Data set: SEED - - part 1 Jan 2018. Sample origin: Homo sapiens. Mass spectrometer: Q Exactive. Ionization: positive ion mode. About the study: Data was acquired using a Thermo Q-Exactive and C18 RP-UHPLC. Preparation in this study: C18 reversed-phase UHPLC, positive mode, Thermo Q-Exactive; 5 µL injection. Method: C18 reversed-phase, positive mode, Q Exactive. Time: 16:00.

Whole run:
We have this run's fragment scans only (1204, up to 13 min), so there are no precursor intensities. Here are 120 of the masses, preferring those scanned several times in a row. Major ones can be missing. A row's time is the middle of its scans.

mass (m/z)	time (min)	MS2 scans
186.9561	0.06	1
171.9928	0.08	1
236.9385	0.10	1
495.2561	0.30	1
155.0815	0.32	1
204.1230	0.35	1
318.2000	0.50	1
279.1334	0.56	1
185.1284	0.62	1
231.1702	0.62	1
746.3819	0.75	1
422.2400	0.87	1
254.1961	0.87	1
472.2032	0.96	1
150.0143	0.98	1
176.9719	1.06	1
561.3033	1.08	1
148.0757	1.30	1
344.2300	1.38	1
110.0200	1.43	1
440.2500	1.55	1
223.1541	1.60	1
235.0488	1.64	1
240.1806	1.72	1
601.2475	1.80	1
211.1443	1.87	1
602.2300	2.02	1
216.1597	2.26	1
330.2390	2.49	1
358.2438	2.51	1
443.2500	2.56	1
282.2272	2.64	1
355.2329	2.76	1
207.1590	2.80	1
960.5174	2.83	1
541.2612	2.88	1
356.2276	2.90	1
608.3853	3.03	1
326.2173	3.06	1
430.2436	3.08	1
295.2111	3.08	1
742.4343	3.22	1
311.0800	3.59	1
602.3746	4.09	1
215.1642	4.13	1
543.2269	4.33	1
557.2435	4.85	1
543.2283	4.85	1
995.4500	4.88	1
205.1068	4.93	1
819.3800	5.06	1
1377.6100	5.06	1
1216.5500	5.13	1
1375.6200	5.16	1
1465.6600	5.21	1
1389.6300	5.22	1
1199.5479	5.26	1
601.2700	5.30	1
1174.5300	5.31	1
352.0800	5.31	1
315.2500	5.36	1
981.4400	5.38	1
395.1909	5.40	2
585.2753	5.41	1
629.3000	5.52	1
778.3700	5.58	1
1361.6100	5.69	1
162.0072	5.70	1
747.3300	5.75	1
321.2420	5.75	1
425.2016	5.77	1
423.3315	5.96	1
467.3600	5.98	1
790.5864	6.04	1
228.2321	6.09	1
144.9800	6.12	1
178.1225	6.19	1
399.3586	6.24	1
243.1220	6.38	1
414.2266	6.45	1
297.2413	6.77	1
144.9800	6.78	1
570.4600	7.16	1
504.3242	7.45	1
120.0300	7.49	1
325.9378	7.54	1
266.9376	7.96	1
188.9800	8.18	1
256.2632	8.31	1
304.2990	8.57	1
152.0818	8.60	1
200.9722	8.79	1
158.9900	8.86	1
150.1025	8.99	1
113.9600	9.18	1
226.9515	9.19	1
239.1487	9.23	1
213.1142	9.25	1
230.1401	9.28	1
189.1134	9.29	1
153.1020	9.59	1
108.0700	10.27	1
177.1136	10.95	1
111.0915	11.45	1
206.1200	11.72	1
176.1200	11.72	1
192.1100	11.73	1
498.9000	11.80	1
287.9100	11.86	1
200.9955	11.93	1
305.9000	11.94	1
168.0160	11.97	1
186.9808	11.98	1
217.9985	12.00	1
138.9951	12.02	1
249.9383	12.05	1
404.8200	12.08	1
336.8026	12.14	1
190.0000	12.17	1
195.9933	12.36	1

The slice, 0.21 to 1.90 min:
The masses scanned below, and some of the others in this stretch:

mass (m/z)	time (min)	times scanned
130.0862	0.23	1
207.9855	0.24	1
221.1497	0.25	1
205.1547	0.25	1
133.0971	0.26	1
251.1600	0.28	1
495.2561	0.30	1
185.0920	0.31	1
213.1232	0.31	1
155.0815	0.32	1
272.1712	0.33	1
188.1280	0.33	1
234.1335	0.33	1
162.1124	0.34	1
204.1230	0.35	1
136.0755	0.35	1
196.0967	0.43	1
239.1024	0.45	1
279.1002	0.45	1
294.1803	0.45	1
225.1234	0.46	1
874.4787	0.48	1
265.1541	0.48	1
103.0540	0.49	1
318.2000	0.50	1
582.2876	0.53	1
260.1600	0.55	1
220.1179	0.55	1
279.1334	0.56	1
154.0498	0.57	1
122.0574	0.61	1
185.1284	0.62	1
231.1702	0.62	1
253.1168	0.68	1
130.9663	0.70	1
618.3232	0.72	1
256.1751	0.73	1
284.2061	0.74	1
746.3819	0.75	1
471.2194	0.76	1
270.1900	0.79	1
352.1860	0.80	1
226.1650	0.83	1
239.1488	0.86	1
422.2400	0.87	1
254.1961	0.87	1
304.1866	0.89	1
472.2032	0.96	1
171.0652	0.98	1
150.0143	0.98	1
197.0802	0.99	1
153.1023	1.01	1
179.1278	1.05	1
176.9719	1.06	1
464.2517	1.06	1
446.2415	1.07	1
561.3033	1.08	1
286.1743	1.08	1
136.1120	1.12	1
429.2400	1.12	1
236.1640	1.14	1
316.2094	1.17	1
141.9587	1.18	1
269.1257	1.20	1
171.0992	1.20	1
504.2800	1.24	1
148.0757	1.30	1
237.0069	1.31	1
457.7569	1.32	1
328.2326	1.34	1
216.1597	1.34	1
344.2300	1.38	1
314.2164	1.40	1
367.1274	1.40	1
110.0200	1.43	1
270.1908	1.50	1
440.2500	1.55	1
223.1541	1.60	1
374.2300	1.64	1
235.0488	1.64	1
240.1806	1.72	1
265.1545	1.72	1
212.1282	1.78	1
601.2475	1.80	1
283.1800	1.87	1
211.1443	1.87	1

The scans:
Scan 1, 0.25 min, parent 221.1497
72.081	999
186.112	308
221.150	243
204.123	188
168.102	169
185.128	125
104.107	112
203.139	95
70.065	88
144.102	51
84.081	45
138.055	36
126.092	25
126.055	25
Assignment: Likely formula C9H20N2O4 ([M+H]+, ion C9H21N2O4+). Confidence 0.99. Class: Organooxygen compounds.
Structure candidates for C9H20N2O4 [M+H]+, most likely first: 18% NCCCCNCC(=O)C(O)C(O)CO (in silico); 7% 2-(4-aminobutylamino)oxane-3,4,5-triol, NCCCCNC1OCC(O)C(O)C1O; 75% something else
Assigned peaks: 70.065: C4H8N+; 72.081: C4H10N+; 84.081: C5H10N+; 104.107: C5H14NO+; 144.102: C7H14NO2+; 168.102: C9H14NO2+; 185.128: C9H17N2O2+; 186.112: C9H16NO3+; 203.139: C9H19N2O3+; 204.123: C9H18NO4+; 221.150: C9H21N2O4+ precursor

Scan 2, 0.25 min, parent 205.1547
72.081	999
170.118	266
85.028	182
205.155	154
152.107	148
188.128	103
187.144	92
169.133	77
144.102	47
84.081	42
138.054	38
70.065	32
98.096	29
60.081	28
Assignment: Ion formula C9H21N2O3+; adduct and structure open. Confidence 1.00.
Structure candidates for C9H20N2O3 [M+H]+, most likely first: 9% NCCCCNC(=O)CC(O)CCO (in silico); 3% NCCCCNCC1OC(O)CC1O (in silico); 88% something else
Assigned peaks: 72.081: C4H10N+; 84.081: C5H10N+; 85.028: C4H5O2+; 144.102: C7H14NO2+; 152.107: C9H14NO+; 169.133: C9H17N2O+; 170.118: C9H16NO2+; 187.144: C9H19N2O2+; 188.128: C9H18NO3+; 205.155: C9H21N2O3+ precursor

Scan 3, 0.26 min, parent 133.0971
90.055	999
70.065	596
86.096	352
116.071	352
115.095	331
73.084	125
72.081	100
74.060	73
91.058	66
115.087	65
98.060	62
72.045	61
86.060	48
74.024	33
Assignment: Ion formula C5H13N2O2+; adduct and structure open. Confidence 1.00. Class: Carboxylic acids and derivatives.
Assigned peaks: 70.065: C4H8N+; 72.045: C3H6NO+; 72.081: C4H10N+; 74.060: C3H8NO+; 86.060: C4H8NO+; 90.055: C3H8NO2+; 98.060: C5H8NO+; 115.087: C5H11N2O+; 116.071: C5H10NO2+

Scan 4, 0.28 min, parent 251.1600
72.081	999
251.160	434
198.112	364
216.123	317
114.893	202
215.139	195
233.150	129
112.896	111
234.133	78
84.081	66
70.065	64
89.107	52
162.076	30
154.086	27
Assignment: Likely formula C10H22N2O5 ([M+H]+, ion C10H23N2O5+). Confidence 0.99. Class: Organooxygen compounds.
Structure candidates for C10H22N2O5 [M+H]+, most likely first: 5% NCCCCNCC(=O)C(O)C(O)C(O)CO (in silico); 4% NCCCCNC1C(O)OC(CO)C(O)C1O (in silico); 4% NCCCCNCC1(O)OC(CO)C(O)C1O (in silico); 3% NCCCCNC(C=O)C(O)C(O)C(O)CO (in silico); 84% something else
Assigned peaks: 70.065: C4H8N+; 72.081: C4H10N+; 84.081: C5H10N+; 89.107: C4H13N2+; 198.112: C10H16NO3+; 215.139: C10H19N2O3+; 216.123: C10H18NO4+; 233.150: C10H21N2O4+; 234.133: C10H20NO5+; 251.160: C10H23N2O5+ precursor

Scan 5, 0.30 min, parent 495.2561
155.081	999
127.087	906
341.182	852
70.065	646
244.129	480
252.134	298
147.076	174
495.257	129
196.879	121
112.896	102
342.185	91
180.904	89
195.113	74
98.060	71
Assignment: Likely formula C22H34N6O7 ([M+H]+, ion C22H35N6O7+). Confidence 0.99. Class: Polypeptides.
Structure candidates for C22H34N6O7 [M+H]+, most likely first: 23% NCC(=O)N1CCCC1C(=O)N1CCCC1C(=O)N1CCCC1C(=O)NC(CCC(N)=O)C(=O)O (in silico); 77% something else
Assigned peaks: 70.065: C4H8N+; 98.060: C5H8NO+; 127.087: C6H11N2O+; 147.076: C5H11N2O3+; 155.081: C7H11N2O2+; 195.113: C10H15N2O2+; 244.129: C10H18N3O4+; 252.134: C12H18N3O3+; 341.182: C15H25N4O5+; 495.257: C22H35N6O7+ precursor

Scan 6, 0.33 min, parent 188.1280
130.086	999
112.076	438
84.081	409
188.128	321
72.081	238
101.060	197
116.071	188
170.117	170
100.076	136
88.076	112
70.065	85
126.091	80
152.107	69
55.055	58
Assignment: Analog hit: 1-Acetylpiperidine-4-carboxylic acid | CC(=O)N1CCC(C(=O)O)CC1 | [M+H]+ | delta +16.0313 | +CH4. So [M+H]+ of C9H17NO3. The link is tentative.
Assigned peaks: 55.055: C4H7+; 72.081: C4H10N+; 84.081: C5H10N+; 100.076: C5H10NO+; 112.076: C6H10NO+; 126.091: C7H12NO+; 130.086: C6H12NO2+; 170.117: C9H16NO2+; 188.128: C9H18NO3+ precursor

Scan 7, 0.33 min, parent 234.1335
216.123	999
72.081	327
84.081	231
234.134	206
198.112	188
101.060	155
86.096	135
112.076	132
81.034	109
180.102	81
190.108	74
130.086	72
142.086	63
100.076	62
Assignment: Appears at about the same time as scan 4, and the two masses fit one molecule, C10H22N2O5, as [M+H]+ there and [M+H-NH3]+ here. The ion is then C10H20NO5+.
Assigned peaks: 72.081: C4H10N+; 81.034: C5H5O+; 84.081: C5H10N+; 86.096: C5H12N+; 100.076: C5H10NO+; 101.060: C5H9O2+; 112.076: C6H10NO+; 130.086: C6H12NO2+; 142.086: C7H12NO2+; 180.102: C10H14NO2+; 190.108: C8H16NO4+; 198.112: C10H16NO3+; 216.123: C10H18NO4+; 234.134: C10H20NO5+ precursor

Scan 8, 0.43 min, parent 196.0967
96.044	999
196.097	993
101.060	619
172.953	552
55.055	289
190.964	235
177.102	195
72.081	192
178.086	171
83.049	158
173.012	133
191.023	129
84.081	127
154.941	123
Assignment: Ion formula C10H14NO3+; adduct and structure open. Confidence 0.99.
Assigned peaks: 55.055: C4H7+; 72.081: C4H10N+; 83.049: C5H7O+; 84.081: C5H10N+; 96.044: C5H6NO+; 101.060: C5H9O2+; 178.086: C10H12NO2+; 196.097: C10H14NO3+ precursor

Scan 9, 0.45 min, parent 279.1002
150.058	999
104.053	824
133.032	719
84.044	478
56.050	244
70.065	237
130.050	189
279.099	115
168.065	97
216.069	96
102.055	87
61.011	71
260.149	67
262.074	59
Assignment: Level 2: gamma-Glutamylmethionine | C10H18N2O5S | [M+H]+ | CSCCC(NC(=O)CCC(N)C(=O)O)C(=O)O. (Organic acids and derivatives / Carboxylic acids and derivatives).
Assigned peaks: 56.050: C3H6N+; 61.011: C2H5S+; 84.044: C4H6NO+; 102.055: C4H8NO2+ from *CCC(N)C(=O)O; 104.053: C4H10NS+; 130.050: C5H8NO3+ from *C(=O)CCC(N)C(=O)O; 133.032: C5H9O2S+ from *C(CCSC)C(=O)O; 150.058: C5H12NO2S+ from *NC(CCSC)C(=O)O; 168.065: C8H10NO3+; 216.069: C9H14NO3S+; 262.074: C10H16NO5S+; 279.099: C10H19N2O5S+ precursor

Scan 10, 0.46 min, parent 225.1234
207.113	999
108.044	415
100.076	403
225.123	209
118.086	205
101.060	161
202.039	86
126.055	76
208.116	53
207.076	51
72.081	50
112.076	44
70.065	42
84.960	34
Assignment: Likely formula C11H16N2O3 ([M+H]+, ion C11H17N2O3+). Confidence 0.86.
Assigned peaks: 70.065: C4H8N+; 72.081: C4H10N+; 100.076: C5H10NO+; 101.060: C5H9O2+; 108.044: C6H6NO+; 112.076: C6H10NO+; 118.086: C5H12NO2+; 126.055: C6H8NO2+; 207.113: C11H15N2O2+; 225.123: C11H17N2O3+ precursor

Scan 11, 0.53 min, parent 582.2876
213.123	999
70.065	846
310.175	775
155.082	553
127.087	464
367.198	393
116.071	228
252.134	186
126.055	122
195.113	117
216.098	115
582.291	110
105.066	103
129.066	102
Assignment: Likely formula C25H39N7O9 ([M+H]+, ion C25H40N7O9+). Confidence 0.99. Class: Polypeptides.
Structure candidates for C25H39N7O9 [M+H]+, most likely first: 21% NC(=O)CCC(NC(=O)C(N)CO)C(=O)NCC(=O)N1CCCC1C(=O)N1CCCC1C(=O)N1CCCC1C(=O)O (in silico); 79% something else
Assigned peaks: 70.065: C4H8N+; 105.066: C3H9N2O2+; 116.071: C5H10NO2+; 126.055: C6H8NO2+; 127.087: C6H11N2O+; 129.066: C5H9N2O2+; 155.082: C7H11N2O2+; 195.113: C10H15N2O2+; 213.123: C10H17N2O3+; 216.098: C8H14N3O4+; 252.134: C12H18N3O3+; 310.175: C15H24N3O4+; 582.291: C25H40N7O9+ precursor

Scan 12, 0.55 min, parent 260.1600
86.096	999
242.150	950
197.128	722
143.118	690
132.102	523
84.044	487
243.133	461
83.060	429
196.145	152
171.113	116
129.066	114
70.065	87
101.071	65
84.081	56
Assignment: Likely formula C11H21N3O4 ([M+H]+, ion C11H22N3O4+). Confidence 0.99. Class: Carboxylic acids and derivatives.
Structure candidates for C11H21N3O4 [M+H]+, most likely first: 10% Gln-Ile, CCC(C)C(NC(=O)C(N)CCC(N)=O)C(=O)O; 6% Gln-Leu, CC(C)CC(NC(=O)C(N)CCC(N)=O)C(=O)O; 84% something else
Assigned peaks: 70.065: C4H8N+; 83.060: C4H7N2+; 84.044: C4H6NO+; 84.081: C5H10N+; 86.096: C5H12N+; 101.071: C4H9N2O+; 129.066: C5H9N2O2+; 132.102: C6H14NO2+; 143.118: C7H15N2O+; 171.113: C8H15N2O2+; 196.145: C10H18N3O+; 197.128: C10H17N2O2+; 242.150: C11H20N3O3+; 243.133: C11H19N2O4+

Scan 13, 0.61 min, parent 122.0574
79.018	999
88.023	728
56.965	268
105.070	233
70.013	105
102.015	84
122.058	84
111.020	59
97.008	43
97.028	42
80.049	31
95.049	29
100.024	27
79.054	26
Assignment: No confident formula. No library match.

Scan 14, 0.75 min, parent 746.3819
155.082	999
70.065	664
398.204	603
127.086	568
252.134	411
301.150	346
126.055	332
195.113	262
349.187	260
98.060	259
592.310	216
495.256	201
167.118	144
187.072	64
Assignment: Likely formula C34H51N9O10 ([M+H]+, ion C34H52N9O10+). Confidence 0.95.
Assigned peaks: 70.065: C4H8N+; 98.060: C5H8NO+; 126.055: C6H8NO2+; 127.086: C6H11N2O+; 155.082: C7H11N2O2+; 167.118: C9H15N2O+; 195.113: C10H15N2O2+; 252.134: C12H18N3O3+; 495.256: C22H35N6O7+

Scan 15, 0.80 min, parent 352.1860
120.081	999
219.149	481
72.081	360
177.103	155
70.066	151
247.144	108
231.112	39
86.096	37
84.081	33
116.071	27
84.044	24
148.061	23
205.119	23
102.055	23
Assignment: Tentatively Phe-Val-Ser, CC(C)C(NC(=O)C(N)Cc1ccccc1)C(=O)NC(CO)C(=O)O or a related isomer (C17H25N3O5, [M+H]+). Confidence 0.52. Class: Polypeptides.
Structure candidates for C17H25N3O5 [M+H]+, most likely first: 34% Phe-Val-Ser, CC(C)C(NC(=O)C(N)Cc1ccccc1)C(=O)NC(CO)C(=O)O; 6% Phe-Ser-Val, CC(C)C(NC(=O)C(CO)NC(=O)C(N)Cc1ccccc1)C(=O)O; 60% something else
Assigned peaks: 70.066: C4H8N+; 72.081: C4H10N+; 120.081: C8H10N+; 177.103: C10H13N2O+; 219.149: C13H19N2O+; 247.144: C14H19N2O2+

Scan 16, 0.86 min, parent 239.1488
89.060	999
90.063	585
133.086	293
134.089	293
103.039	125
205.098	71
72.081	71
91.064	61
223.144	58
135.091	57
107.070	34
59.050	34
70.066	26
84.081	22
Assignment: Likely formula C10H22O6 ([M+H]+, ion C10H23O6+). Confidence 0.94.
Structure candidates for C10H22O6 [M+H]+, most likely first: 43% pentaethylene glycol, OCCOCCOCCOCCOCCO; 57% something else
Assigned peaks: 89.060: C4H9O2+; 103.039: C4H7O3+; 133.086: C6H13O3+

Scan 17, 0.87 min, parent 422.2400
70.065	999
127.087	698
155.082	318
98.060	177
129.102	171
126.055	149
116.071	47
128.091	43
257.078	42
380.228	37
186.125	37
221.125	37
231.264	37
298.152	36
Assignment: Ion formula probably C20H32N5O5+. Confidence 0.79.
Assigned peaks: 70.065: C4H8N+; 98.060: C5H8NO+; 116.071: C5H10NO2+; 126.055: C6H8NO2+; 127.087: C6H11N2O+; 129.102: C6H13N2O+; 155.082: C7H11N2O2+

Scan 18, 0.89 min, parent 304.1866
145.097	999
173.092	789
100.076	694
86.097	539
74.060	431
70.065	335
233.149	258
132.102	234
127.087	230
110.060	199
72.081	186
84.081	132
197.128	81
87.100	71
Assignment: Likely formula C13H25N3O5 ([M+H]+, ion C13H26N3O5+). Confidence 0.99. Class: Polypeptides.
Structure candidates for C13H25N3O5 [M+H]+, most likely first: 11% Ala-Thr-Leu, CC(C)CC(NC(=O)C(NC(=O)C(C)N)C(C)O)C(=O)O; 6% Thr-Ala-Leu, CC(C)CC(NC(=O)C(C)NC(=O)C(N)C(C)O)C(=O)O; 4% Ala-Thr-Ile, CCC(C)C(NC(=O)C(NC(=O)C(C)N)C(C)O)C(=O)O; 79% something else
Assigned peaks: 70.065: C4H8N+; 72.081: C4H10N+; 74.060: C3H8NO+; 84.081: C5H10N+; 86.097: C5H12N+; 100.076: C5H10NO+; 110.060: C6H8NO+; 127.087: C6H11N2O+; 132.102: C6H14NO2+; 145.097: C6H13N2O2+; 173.092: C7H13N2O3+; 197.128: C10H17N2O2+; 233.149: C10H21N2O4+

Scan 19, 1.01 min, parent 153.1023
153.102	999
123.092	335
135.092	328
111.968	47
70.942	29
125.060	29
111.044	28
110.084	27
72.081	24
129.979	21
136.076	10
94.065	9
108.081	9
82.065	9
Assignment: Ion formula C8H13N2O+; adduct and structure open. Confidence 0.98.
Structure candidates for C8H12N2O [M+H]+, most likely first: 12% 2-(3,6-dimethylpyrazin-2-yl)ethanol, Cc1cnc(C)c(CCO)n1; 4% Cc1cnc(CCO)c(C)n1 (in silico); 84% something else
Assigned peaks: 72.081: C4H10N+; 123.092: C7H11N2+; 135.092: C8H11N2+; 153.102: C8H13N2O+ precursor

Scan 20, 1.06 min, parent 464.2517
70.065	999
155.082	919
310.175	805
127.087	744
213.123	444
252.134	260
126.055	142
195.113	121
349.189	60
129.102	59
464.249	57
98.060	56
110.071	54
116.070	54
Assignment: [M+H]+ of C22H33N5O6; probably NCC(=O)N1CCCC1C(=O)N1CCCC1C(=O)N1CCCC1C(=O)N1CCCC1C(=O)O or a near isomer. Confidence 0.75. Class: Polypeptides.
Assigned peaks: 70.065: C4H8N+; 98.060: C5H8NO+; 110.071: C5H8N3+; 116.070: C5H10NO2+; 126.055: C6H8NO2+; 127.087: C6H11N2O+; 129.102: C6H13N2O+; 155.082: C7H11N2O2+; 195.113: C10H15N2O2+; 213.123: C10H17N2O3+; 252.134: C12H18N3O3+; 310.175: C15H24N3O4+; 464.249: C22H34N5O6+ precursor

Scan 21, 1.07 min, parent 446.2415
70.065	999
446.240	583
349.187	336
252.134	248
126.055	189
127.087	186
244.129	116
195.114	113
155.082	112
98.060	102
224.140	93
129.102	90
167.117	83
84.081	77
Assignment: Comes out with scan 20, and together they fit one molecule, C22H33N5O6, as [M+H]+ there and [M+H-H2O]+ here. The ion is then C22H32N5O5+.
Structure candidates for C22H31N5O5 [M+H]+, most likely first: 20% O=C1NCC(=O)N2CCCC2C(=O)N2CCCC2C(=O)N2CCCC2C(=O)N2CCCC12 (in silico); 80% something else
Assigned peaks: 70.065: C4H8N+; 84.081: C5H10N+; 98.060: C5H8NO+; 126.055: C6H8NO2+; 127.087: C6H11N2O+; 129.102: C6H13N2O+; 155.082: C7H11N2O2+; 167.117: C9H15N2O+; 224.140: C11H18N3O2+; 244.129: C10H18N3O4+; 252.134: C12H18N3O3+; 349.187: C17H25N4O4+; 446.240: C22H32N5O5+ precursor

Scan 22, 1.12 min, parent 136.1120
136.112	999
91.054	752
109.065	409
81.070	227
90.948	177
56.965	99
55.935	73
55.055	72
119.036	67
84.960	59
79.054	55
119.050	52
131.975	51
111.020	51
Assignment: Ion formula C9H14N+; adduct and structure open. Confidence 0.98.
Assigned peaks: 55.055: C4H7+; 79.054: C6H7+; 81.070: C6H9+; 91.054: C7H7+; 136.112: C9H14N+ precursor

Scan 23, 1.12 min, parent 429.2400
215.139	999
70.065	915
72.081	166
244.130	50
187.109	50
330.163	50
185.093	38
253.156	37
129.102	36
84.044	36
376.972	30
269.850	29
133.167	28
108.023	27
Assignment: Fragments with one fitting formula: 72.081 C4H10N+, 70.065 C4H8N+. No confident formula. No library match.

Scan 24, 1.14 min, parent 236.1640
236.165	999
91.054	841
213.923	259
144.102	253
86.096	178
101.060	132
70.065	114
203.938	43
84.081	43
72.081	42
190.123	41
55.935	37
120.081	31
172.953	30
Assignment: Likely formula C14H21NO2 ([M+H]+, ion C14H22NO2+). Confidence 0.74.
Assigned peaks: 70.065: C4H8N+; 72.081: C4H10N+; 84.081: C5H10N+; 86.096: C5H12N+; 91.054: C7H7+; 101.060: C5H9O2+; 144.102: C7H14NO2+; 190.123: C12H16NO+; 236.165: C14H22NO2+ precursor

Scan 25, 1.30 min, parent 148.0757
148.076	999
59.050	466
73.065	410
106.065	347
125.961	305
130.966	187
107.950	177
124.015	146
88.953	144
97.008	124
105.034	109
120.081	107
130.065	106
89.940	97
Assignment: Likely formula C9H9NO ([M+H]+, ion C9H10NO+).

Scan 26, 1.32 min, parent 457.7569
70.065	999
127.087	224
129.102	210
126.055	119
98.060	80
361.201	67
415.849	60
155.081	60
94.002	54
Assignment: Fragments with one fitting formula: 129.102 C6H13N2O+, 127.087 C6H11N2O+, 126.055 C6H8NO2+, 70.065 C4H8N+. No confident formula. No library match.

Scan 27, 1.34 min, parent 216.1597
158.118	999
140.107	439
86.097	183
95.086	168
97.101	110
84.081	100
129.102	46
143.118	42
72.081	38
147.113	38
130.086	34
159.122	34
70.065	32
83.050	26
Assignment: Tentatively CC(=O)CC(C)NCCCCCC(=O)O (C11H21NO3, [M+H]+). Confidence 0.53.
Structure candidates for C11H21NO3 [M+H]+, most likely first: 53% CC(=O)CC(C)NCCCCCC(=O)O; 47% something else
Assigned peaks: 84.081: C5H10N+; 86.097: C5H12N+; 95.086: C7H11+; 97.101: C7H13+; 140.107: C8H14NO+; 158.118: C8H16NO2+

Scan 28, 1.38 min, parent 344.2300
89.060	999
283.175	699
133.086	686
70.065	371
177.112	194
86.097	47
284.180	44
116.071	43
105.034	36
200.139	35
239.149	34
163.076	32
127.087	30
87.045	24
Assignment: Fragments with one fitting formula: 133.086 C6H13O3+, 89.060 C4H9O2+, 70.065 C4H8N+. No confident formula. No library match.

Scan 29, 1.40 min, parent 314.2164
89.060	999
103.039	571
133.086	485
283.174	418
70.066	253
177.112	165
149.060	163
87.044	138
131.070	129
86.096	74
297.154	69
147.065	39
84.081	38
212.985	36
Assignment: Ion formula probably C13H32NO7+. Confidence 0.85.
Assigned peaks: 87.044: C4H7O2+; 89.060: C4H9O2+; 103.039: C4H7O3+; 131.070: C6H11O3+; 133.086: C6H13O3+; 149.060: C9H9O2+; 283.174: C12H27O7+

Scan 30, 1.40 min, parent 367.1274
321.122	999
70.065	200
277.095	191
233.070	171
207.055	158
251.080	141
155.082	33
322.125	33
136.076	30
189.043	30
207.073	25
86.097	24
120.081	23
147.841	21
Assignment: Losses from the precursor: CH2O2 to 321.122. Fragments with one fitting formula: 70.065 C4H8N+. No confident formula. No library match.

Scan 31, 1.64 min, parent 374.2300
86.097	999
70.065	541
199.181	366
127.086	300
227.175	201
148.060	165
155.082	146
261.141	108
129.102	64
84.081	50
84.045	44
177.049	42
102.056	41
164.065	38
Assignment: Tentatively Ile-Ile-Glu, CCC(C)C(N)C(=O)NC(C(=O)NC(CCC(=O)O)C(=O)O)C(C)CC or a related isomer (C17H31N3O6, [M+H]+). Confidence 0.51.
Structure candidates for C17H31N3O6 [M+H]+, most likely first: 12% Ile-Ile-Glu, CCC(C)C(N)C(=O)NC(C(=O)NC(CCC(=O)O)C(=O)O)C(C)CC; 10% Leu-Leu-Glu, CC(C)CC(N)C(=O)NC(CC(C)C)C(=O)NC(CCC(=O)O)C(=O)O; 7% Ile-Leu-Glu, CCC(C)C(N)C(=O)NC(CC(C)C)C(=O)NC(CCC(=O)O)C(=O)O; 5% Leu-Ile-Glu, CCC(C)C(NC(=O)C(N)CC(C)C)C(=O)NC(CCC(=O)O)C(=O)O; 66% something else
Assigned peaks: 70.065: C4H8N+; 84.045: C4H6NO+; 84.081: C5H10N+; 86.097: C5H12N+; 102.056: C4H8NO2+; 127.086: C6H11N2O+; 129.102: C6H13N2O+; 148.060: C5H10NO4+; 155.082: C7H11N2O2+; 199.181: C11H23N2O+; 227.175: C12H23N2O2+

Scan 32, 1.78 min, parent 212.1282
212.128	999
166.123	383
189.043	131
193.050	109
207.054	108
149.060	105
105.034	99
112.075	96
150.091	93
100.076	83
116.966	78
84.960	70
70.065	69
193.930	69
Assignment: Ion formula probably C11H18NO3+. Confidence 0.84.
Assigned peaks: 70.065: C4H8N+; 100.076: C5H10NO+; 105.034: C7H5O+; 112.075: C6H10NO+; 149.060: C9H9O2+; 150.091: C9H12NO+; 166.123: C10H16NO+; 212.128: C11H18NO3+ precursor

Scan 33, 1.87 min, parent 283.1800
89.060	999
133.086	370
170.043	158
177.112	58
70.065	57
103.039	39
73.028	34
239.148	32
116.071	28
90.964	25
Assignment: Fragments with one fitting formula: 133.086 C6H13O3+, 89.060 C4H9O2+, 70.065 C4H8N+. Candidate ion formulas, none certain: C10H27N4O3S+ 0.34. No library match.

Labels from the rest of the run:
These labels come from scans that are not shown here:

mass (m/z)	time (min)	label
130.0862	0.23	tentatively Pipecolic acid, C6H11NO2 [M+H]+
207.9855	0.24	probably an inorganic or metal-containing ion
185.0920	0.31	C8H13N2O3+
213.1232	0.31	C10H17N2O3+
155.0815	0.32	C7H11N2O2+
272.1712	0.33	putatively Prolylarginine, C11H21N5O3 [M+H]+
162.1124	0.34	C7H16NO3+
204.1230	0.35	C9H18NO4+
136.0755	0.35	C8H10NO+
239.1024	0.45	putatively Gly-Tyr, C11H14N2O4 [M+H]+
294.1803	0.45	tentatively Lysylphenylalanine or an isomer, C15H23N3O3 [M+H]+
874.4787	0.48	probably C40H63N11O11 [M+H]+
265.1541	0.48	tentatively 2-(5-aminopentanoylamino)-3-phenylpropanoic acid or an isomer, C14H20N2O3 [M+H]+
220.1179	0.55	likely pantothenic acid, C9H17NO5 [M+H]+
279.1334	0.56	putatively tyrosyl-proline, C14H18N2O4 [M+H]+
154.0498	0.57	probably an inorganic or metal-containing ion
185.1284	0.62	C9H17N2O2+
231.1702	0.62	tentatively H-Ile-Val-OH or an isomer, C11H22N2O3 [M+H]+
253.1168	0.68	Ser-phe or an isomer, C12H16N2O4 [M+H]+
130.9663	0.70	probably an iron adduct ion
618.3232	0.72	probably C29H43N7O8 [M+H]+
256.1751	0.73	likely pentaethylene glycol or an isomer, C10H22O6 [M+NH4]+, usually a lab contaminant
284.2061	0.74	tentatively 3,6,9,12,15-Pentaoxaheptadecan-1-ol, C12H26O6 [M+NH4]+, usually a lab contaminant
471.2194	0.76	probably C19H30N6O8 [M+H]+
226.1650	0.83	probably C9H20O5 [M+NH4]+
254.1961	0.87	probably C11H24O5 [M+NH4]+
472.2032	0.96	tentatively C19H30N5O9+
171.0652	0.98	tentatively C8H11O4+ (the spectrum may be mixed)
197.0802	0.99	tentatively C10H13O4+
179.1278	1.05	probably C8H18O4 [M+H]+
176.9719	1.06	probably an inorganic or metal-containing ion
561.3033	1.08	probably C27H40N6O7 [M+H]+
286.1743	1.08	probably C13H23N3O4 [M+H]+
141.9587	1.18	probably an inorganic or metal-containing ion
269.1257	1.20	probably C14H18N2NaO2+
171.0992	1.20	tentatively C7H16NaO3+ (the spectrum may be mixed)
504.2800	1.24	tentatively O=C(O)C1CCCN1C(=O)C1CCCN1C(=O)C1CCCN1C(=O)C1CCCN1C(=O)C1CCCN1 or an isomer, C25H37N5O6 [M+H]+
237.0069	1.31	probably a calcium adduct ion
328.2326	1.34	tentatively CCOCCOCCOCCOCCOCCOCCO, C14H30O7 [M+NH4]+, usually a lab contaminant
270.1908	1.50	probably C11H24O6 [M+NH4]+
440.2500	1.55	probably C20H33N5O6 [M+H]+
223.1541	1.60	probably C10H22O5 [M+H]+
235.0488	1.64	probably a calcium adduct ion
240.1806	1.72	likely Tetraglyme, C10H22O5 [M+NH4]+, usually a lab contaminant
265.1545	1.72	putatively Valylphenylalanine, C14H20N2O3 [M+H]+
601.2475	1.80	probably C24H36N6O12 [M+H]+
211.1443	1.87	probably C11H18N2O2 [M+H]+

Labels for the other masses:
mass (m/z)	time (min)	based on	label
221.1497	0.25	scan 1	probably C9H20N2O4 [M+H]+
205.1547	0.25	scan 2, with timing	probably [M+NH4]+ of the molecule that gives 188.1280 (C9H17NO3)
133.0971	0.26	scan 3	C5H13N2O2+
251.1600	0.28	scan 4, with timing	probably [M+NH4]+ of the molecule that gives 234.1335 (C10H19NO5)
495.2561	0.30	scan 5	probably C22H34N6O7 [M+H]+
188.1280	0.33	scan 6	probably C9H17NO3 [M+H]+
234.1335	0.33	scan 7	probably C10H19NO5 [M+H]+
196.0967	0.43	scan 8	C10H14NO3+
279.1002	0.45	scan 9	putatively gamma-Glutamylmethionine, C10H18N2O5S [M+H]+
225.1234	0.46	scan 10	probably C11H16N2O3 [M+H]+
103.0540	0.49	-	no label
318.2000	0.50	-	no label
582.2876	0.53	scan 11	probably C25H39N7O9 [M+H]+
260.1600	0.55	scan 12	probably C11H21N3O4 [M+H]+
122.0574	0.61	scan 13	no label
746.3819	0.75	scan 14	probably C34H51N9O10 [M+H]+
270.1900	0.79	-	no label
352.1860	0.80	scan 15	tentatively Phe-Val-Ser or an isomer, C17H25N3O5 [M+H]+
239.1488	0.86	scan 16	probably C10H22O6 [M+H]+
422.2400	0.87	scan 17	tentatively C20H32N5O5+
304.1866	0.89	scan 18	probably C13H25N3O5 [M+H]+
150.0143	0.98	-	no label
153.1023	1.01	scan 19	C8H13N2O+
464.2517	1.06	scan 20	likely NCC(=O)N1CCCC1C(=O)N1CCCC1C(=O)N1CCCC1C(=O)N1CCCC1C(=O)O or an isomer, C22H33N5O6 [M+H]+
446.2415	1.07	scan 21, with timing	probably [M+H-H2O]+ of the molecule that gives 464.2517 (C22H33N5O6)
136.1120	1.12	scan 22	C9H14N+
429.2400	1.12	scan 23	no label
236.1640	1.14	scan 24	probably C14H21NO2 [M+H]+
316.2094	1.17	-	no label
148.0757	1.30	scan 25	probably C9H9NO [M+H]+
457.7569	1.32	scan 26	no label
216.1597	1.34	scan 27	tentatively CC(=O)CC(C)NCCCCCC(=O)O, C11H21NO3 [M+H]+
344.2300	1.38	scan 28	no label
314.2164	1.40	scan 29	tentatively C13H32NO7+
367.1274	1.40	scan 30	no label
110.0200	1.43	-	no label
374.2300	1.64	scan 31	tentatively Ile-Ile-Glu or an isomer, C17H31N3O6 [M+H]+
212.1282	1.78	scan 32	tentatively C11H18NO3+
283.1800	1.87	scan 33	no label

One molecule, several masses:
- At 0.33 min, 2 masses probably come from one molecule, C9H17NO3: 188.1280 [M+H]+ and 205.1547 [M+NH4]+.
- At 0.33 min, 2 masses probably come from one molecule, C10H19NO5: 234.1335 [M+H]+ and 251.1600 [M+NH4]+.
- At 1.06 min, 2 masses probably come from one molecule, likely NCC(=O)N1CCCC1C(=O)N1CCCC1C(=O)N1CCCC1C(=O)N1CCCC1C(=O)O or an isomer (C22H33N5O6): 464.2517 [M+H]+ and 446.2415 [M+H-H2O]+.